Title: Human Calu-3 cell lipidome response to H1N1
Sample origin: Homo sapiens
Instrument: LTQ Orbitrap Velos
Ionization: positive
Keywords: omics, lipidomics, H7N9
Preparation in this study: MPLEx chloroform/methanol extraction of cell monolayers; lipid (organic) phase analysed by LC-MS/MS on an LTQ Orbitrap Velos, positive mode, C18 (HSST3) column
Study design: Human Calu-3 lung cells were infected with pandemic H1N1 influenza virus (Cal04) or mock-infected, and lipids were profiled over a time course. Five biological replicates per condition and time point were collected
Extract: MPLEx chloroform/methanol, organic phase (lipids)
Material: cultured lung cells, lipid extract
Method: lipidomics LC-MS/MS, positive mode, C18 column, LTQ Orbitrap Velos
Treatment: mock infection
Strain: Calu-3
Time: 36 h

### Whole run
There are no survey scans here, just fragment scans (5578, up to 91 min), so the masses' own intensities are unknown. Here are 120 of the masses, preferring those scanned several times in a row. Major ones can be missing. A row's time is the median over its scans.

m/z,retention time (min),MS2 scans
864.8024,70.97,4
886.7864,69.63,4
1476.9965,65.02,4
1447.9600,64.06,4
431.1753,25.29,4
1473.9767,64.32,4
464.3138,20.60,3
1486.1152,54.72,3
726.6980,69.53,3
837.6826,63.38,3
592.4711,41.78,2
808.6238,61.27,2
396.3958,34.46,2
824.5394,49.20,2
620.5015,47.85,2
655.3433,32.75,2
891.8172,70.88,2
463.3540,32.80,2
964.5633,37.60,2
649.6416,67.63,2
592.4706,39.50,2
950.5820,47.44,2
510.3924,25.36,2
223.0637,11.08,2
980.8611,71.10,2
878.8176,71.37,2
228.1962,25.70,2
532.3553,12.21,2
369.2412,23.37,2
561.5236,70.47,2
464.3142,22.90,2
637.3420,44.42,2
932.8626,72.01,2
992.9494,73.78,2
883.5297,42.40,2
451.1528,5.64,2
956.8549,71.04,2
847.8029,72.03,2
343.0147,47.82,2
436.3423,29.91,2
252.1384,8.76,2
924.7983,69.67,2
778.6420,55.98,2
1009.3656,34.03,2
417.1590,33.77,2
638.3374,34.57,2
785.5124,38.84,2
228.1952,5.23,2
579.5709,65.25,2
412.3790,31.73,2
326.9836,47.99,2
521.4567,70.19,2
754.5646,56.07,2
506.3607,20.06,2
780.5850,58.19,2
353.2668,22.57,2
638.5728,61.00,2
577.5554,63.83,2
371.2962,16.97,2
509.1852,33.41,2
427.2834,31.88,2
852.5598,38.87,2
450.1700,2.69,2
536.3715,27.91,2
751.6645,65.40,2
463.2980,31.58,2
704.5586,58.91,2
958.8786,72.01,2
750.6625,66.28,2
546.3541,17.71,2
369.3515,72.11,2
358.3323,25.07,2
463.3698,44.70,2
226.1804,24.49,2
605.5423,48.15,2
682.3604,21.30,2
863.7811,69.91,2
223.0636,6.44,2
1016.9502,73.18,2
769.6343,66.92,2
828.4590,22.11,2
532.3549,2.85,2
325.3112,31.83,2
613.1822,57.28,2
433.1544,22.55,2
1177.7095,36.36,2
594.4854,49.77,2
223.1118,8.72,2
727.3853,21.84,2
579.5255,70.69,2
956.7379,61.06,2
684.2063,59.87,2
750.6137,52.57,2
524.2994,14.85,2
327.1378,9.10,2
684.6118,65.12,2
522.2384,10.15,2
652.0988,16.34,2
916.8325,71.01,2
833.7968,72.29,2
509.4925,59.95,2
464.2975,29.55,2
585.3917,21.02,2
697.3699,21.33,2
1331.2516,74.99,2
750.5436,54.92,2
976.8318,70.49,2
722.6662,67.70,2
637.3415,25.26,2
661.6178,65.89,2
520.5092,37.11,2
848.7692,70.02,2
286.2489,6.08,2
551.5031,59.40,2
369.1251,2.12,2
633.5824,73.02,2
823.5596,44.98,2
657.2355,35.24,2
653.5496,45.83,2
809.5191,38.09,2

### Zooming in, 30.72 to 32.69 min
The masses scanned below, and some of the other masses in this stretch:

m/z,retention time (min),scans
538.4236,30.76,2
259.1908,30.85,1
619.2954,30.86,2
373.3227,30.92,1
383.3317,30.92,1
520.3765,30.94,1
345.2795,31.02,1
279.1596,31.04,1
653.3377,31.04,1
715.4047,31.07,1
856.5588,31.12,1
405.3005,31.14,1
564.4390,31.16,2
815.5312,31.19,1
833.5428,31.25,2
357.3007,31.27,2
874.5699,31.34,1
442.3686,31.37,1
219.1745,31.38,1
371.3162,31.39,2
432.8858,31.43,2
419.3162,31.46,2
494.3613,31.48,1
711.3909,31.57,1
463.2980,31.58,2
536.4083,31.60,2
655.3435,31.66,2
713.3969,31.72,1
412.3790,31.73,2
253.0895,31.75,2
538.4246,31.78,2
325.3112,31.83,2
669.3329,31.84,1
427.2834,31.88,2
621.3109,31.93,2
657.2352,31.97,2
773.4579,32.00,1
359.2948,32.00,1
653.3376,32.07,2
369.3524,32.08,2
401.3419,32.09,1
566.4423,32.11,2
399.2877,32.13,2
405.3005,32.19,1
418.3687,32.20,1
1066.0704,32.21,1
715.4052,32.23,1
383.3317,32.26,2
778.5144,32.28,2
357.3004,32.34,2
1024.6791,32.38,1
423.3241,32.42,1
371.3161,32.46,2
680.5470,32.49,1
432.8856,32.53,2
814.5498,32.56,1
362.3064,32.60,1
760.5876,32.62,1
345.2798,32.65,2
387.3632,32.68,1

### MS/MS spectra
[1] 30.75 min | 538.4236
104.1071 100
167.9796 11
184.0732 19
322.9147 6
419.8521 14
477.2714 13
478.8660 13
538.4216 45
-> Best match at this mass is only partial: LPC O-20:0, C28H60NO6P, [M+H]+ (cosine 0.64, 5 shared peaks). Ranked ion formulas (unconfirmed): C28H61NO6P+ 0.32. Small ions: 104.1071 C5H14NO+.

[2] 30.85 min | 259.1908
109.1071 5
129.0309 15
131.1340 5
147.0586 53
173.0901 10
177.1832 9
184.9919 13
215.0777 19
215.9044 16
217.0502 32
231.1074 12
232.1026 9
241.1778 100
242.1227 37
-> Ion formula probably C14H27O4+. Another ion of the same compound would help confirm this. Much of the strong signal is not assigned to this ion.

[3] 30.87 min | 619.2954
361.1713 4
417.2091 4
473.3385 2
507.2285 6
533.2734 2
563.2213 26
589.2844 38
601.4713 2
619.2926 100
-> Ion formula probably C33H49O7P2+. Another ion of the same compound would help confirm this. Confidence 0.56.
Peak formulas, by exact mass: 619.2926 C33H49O7P2+ precursor; 589.2844 C32H47O6P2+

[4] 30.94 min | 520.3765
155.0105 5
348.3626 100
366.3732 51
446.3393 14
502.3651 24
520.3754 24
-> Likely the lipid LPC O-19:2 (C27H54NO6P, [M+H]+). Confidence 0.81.
Peak formulas, by exact mass: 520.3754 C27H55NO6P+ precursor; 502.3651 C27H53NO5P+; 446.3393 C24H49NO4P+; 366.3732 C24H48NO+; 348.3626 C24H46N+; 155.0105 C3H8O5P+

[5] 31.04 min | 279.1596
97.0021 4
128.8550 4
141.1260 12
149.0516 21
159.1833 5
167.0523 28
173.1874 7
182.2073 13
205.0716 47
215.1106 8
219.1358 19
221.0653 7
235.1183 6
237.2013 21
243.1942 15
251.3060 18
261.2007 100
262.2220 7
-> Ion formula C16H23O4+; adduct and structure open. A better scan would help confirm this. Much of the strong signal is not assigned to this ion.

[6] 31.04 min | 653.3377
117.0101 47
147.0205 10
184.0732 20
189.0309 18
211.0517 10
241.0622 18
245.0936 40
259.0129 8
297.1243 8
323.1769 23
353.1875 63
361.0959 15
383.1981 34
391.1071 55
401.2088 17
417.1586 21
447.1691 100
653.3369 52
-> Ion formula probably C34H55O8P2+. Confidence 0.57.
Peak formulas, by exact mass: 653.3369 C34H55O8P2+ precursor; 447.1691 C20H33O7P2+; 417.1586 C19H31O6P2+; 391.1071 C16H25O7P2+; 383.1981 C20H32O5P+; 361.0959 C15H23O6P2+; 353.1875 C19H30O4P+; 323.1769 C18H28O3P+; 297.1243 C15H22O4P+; 259.0129 C6H13O7P2+; 245.0936 C11H18O4P+; 241.0622 C11H14O4P+; 211.0517 C10H12O3P+; 189.0309 C7H10O4P+; 147.0205 C5H8O3P+

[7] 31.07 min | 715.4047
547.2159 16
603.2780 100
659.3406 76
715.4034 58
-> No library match. Ranked ion formulas (unconfirmed): C40H59O11+ 0.44; C33H64O14P+ 0.13. Neutral losses: C4H8 to 659.3406.

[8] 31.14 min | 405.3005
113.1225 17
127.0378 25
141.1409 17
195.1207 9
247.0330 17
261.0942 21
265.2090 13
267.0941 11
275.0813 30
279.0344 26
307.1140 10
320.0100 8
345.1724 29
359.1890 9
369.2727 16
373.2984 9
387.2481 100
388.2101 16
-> Ion formula C25H41O4+; adduct and structure open. A better scan would help confirm this. Much of the strong signal is not assigned to this ion.

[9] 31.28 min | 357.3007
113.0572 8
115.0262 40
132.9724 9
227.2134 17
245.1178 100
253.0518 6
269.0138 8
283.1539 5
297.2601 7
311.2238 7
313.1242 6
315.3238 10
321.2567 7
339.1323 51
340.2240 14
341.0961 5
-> Ion formula probably C21H41O4+. A better scan would help confirm this. Much of the strong signal is not assigned to this ion.

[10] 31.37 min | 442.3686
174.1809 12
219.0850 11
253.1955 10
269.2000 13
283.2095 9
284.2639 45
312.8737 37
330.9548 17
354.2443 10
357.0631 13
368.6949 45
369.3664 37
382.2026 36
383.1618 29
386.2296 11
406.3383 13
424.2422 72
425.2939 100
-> Ion formula probably C29H48NO2+. A better scan would help confirm this. Much of the strong signal is not assigned to this ion.

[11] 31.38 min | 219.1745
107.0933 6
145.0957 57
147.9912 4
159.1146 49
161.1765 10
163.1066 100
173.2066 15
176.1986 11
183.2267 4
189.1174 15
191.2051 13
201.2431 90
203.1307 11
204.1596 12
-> Ion formula probably C15H23O+. A better scan would help confirm this. Much of the strong signal is not assigned to this ion.

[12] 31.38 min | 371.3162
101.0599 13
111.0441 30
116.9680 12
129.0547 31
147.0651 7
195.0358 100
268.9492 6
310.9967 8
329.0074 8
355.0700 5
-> Ion formula C22H43O4+; adduct and structure open. Much of the strong signal is not assigned to this ion.

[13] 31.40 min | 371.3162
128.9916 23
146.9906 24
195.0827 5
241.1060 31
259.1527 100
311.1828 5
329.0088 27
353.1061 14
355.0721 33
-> Ion formula C22H43O4+; adduct and structure open. A better scan would help confirm this. Much of the strong signal is not assigned to this ion.

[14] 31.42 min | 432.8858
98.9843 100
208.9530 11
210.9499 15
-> Reads as inorganic or metal-containing ion. Confidence 0.80.

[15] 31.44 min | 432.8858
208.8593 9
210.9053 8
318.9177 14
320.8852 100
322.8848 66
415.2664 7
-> Reads as inorganic or metal-containing ion. A better scan would help confirm this. Confidence 0.78.

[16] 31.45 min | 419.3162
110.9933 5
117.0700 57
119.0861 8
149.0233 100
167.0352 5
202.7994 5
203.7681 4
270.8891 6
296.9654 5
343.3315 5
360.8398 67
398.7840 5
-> Ion C26H43O4+, likely [M+H]+ of C26H42O4; structure open. Confidence 0.79. Likely class: Benzene and substituted derivatives. A better scan would help confirm this.
Possible structures for C26H42O4 [M+H]+ (probability): 0.13 Diisononyl phthalate, CC(C)CCCCCCOC(=O)c1ccccc1C(=O)OCCCCCCC(C)C; 0.03 Octyl decyl phthalate, CCCCCCCCCCOC(=O)c1ccccc1C(=O)OCCCCCCCC; 0.84 none of these
Peak formulas, by exact mass: 149.0233 C8H5O3+; 119.0861 C9H11+; 117.0700 C9H9+

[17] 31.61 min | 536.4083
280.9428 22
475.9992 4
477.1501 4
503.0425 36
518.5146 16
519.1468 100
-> Ion formula C28H59NO6P+; adduct and structure open. A better scan would help confirm this. Much of the strong signal is not assigned to this ion.

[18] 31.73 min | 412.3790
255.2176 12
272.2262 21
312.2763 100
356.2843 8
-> Ion formula probably C25H50NO3+. A better scan would help confirm this. Much of the strong signal is not assigned to this ion.

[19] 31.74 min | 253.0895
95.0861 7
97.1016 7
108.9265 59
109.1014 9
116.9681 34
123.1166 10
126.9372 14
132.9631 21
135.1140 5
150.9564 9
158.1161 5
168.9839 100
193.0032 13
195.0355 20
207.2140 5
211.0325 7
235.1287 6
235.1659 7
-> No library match. No formula scored well. Small ions: 123.1166 C9H15+, 109.1014 C8H13+, 97.1016 C7H13+, 95.0861 C7H11+.

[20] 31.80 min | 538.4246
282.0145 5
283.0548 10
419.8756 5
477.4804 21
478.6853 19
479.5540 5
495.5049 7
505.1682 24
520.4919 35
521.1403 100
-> Ion formula probably C28H61NO6P+. A better scan would help confirm this. Much of the strong signal is not assigned to this ion.

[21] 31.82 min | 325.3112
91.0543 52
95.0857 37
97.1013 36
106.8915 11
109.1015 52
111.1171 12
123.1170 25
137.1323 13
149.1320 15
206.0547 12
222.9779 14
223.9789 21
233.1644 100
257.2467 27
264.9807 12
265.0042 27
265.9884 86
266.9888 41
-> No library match. No formula scored well. Small ions: 137.1323 C10H17+, 123.1170 C9H15+, 111.1171 C8H15+, 109.1015 C8H13+, 97.1013 C7H13+, 95.0857 C7H11+, 91.0543 C7H7+.

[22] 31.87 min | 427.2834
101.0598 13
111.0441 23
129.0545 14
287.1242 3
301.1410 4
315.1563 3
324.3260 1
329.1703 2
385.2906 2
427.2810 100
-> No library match. Ranked ion formulas (unconfirmed): C20H44O7P+ 0.19. Small ions: 111.0441 C6H7O2+, 101.0598 C5H9O2+.

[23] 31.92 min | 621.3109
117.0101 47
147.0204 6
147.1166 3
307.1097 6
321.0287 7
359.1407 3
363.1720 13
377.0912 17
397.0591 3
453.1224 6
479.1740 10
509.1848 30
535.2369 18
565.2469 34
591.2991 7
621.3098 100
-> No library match. Ranked ion formulas (unconfirmed): C33H51O7P2+ 0.26. Neutral losses: CH2O to 591.2991, C4H8 to 565.2469. Small ions: 147.1166 C11H15+.

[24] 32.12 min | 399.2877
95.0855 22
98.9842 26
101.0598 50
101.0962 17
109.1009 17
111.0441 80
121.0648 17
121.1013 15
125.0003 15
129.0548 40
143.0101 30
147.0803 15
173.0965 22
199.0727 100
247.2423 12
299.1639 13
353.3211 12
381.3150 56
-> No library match. No formula scored well. Small ions: 129.0548 C6H9O3+, 121.1013 C9H13+, 121.0648 C8H9O+, 111.0441 C6H7O2+, 109.1009 C8H13+, 101.0962 C6H13O+, 101.0598 C5H9O2+, 95.0855 C7H11+.

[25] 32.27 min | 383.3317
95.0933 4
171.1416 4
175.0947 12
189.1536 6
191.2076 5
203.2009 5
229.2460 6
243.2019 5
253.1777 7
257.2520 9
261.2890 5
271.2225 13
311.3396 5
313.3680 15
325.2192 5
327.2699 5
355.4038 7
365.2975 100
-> Ion formula C27H43O+; adduct and structure open. A better scan would help confirm this. Much of the strong signal is not assigned to this ion.

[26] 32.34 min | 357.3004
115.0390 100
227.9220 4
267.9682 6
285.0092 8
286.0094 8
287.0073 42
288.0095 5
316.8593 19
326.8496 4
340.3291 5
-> Ion formula probably C21H41O4+. Confidence 0.62.
Peak formulas, by exact mass: 115.0390 C5H7O3+

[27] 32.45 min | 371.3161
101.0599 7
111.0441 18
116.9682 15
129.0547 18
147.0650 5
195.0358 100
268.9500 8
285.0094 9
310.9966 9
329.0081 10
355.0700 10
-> Ion formula C22H43O4+; adduct and structure open. Much of the strong signal is not assigned to this ion.

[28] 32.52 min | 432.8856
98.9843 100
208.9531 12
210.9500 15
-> Reads as inorganic or metal-containing ion. Confidence 0.80.

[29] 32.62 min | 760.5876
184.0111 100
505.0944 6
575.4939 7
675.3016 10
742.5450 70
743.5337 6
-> Ion formula C42H83NO8P+; adduct and structure open. A better scan would help confirm this. Much of the strong signal is not assigned to this ion.

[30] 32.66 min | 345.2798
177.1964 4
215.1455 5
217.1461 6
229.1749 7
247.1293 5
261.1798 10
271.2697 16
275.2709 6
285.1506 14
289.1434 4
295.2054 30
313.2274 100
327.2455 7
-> Ion formula C23H37O2+; adduct and structure open. A better scan would help confirm this. Much of the strong signal is not assigned to this ion.

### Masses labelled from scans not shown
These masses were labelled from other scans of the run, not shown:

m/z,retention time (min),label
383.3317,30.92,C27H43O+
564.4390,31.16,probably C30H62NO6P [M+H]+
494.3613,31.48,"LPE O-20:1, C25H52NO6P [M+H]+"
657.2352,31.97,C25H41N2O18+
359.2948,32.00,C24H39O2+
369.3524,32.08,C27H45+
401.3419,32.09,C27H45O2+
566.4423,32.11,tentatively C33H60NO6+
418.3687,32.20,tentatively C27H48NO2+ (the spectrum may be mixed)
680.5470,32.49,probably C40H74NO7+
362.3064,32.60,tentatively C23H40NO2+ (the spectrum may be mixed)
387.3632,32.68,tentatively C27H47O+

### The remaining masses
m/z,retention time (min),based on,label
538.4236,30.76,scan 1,unlabelled
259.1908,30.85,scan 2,tentatively C14H27O4+ (the spectrum may be mixed)
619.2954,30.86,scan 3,tentatively C33H49O7P2+
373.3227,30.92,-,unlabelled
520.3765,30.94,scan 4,"likely LPC O-19:2, C27H54NO6P [M+H]+"
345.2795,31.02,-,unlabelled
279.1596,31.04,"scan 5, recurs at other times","probably C16H23O4+ (the spectrum may be mixed) (perhaps background, or a peak's tail)"
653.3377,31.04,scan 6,tentatively C34H55O8P2+
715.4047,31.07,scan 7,unlabelled
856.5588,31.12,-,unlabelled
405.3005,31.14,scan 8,probably C25H41O4+ (the spectrum may be mixed)
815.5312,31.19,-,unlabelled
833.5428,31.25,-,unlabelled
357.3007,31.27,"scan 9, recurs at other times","tentatively C21H41O4+ (the spectrum may be mixed) (perhaps background, or a peak's tail)"
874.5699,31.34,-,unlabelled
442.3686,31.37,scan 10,tentatively C29H48NO2+ (the spectrum may be mixed)
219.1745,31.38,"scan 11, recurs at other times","tentatively C15H23O+ (the spectrum may be mixed) (perhaps background, or a peak's tail)"
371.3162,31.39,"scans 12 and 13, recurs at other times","probably C22H43O4+ (the spectrum may be mixed) (perhaps background, or a peak's tail)"
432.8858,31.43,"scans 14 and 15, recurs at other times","probably an inorganic or metal-containing ion (perhaps background, or a peak's tail)"
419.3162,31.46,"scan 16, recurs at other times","probably C26H42O4 [M+H]+ (perhaps background, or a peak's tail)"
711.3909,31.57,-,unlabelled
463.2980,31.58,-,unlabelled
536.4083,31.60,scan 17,probably C28H59NO6P+ (the spectrum may be mixed)
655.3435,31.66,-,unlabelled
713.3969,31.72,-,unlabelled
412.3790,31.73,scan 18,tentatively C25H50NO3+ (the spectrum may be mixed)
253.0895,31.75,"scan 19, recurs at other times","unlabelled (perhaps background, or a peak's tail)"
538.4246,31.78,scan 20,tentatively C28H61NO6P+ (the spectrum may be mixed)
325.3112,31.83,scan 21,unlabelled
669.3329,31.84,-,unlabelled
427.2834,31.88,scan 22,unlabelled
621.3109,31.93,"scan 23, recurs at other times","unlabelled (perhaps background, or a peak's tail)"
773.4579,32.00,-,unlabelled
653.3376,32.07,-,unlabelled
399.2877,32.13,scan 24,unlabelled
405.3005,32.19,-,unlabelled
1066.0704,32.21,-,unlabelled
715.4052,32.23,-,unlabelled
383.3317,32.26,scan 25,probably C27H43O+ (the spectrum may be mixed)
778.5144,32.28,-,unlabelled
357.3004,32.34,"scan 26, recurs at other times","tentatively C21H41O4+ (perhaps background, or a peak's tail)"
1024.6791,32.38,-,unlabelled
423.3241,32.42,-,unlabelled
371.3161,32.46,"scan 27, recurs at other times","probably C22H43O4+ (the spectrum may be mixed) (perhaps background, or a peak's tail)"
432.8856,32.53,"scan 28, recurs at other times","probably an inorganic or metal-containing ion (perhaps background, or a peak's tail)"
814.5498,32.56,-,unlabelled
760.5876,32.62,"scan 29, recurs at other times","probably C42H83NO8P+ (the spectrum may be mixed) (perhaps background, or a peak's tail)"
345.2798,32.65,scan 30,probably C23H37O2+ (the spectrum may be mixed)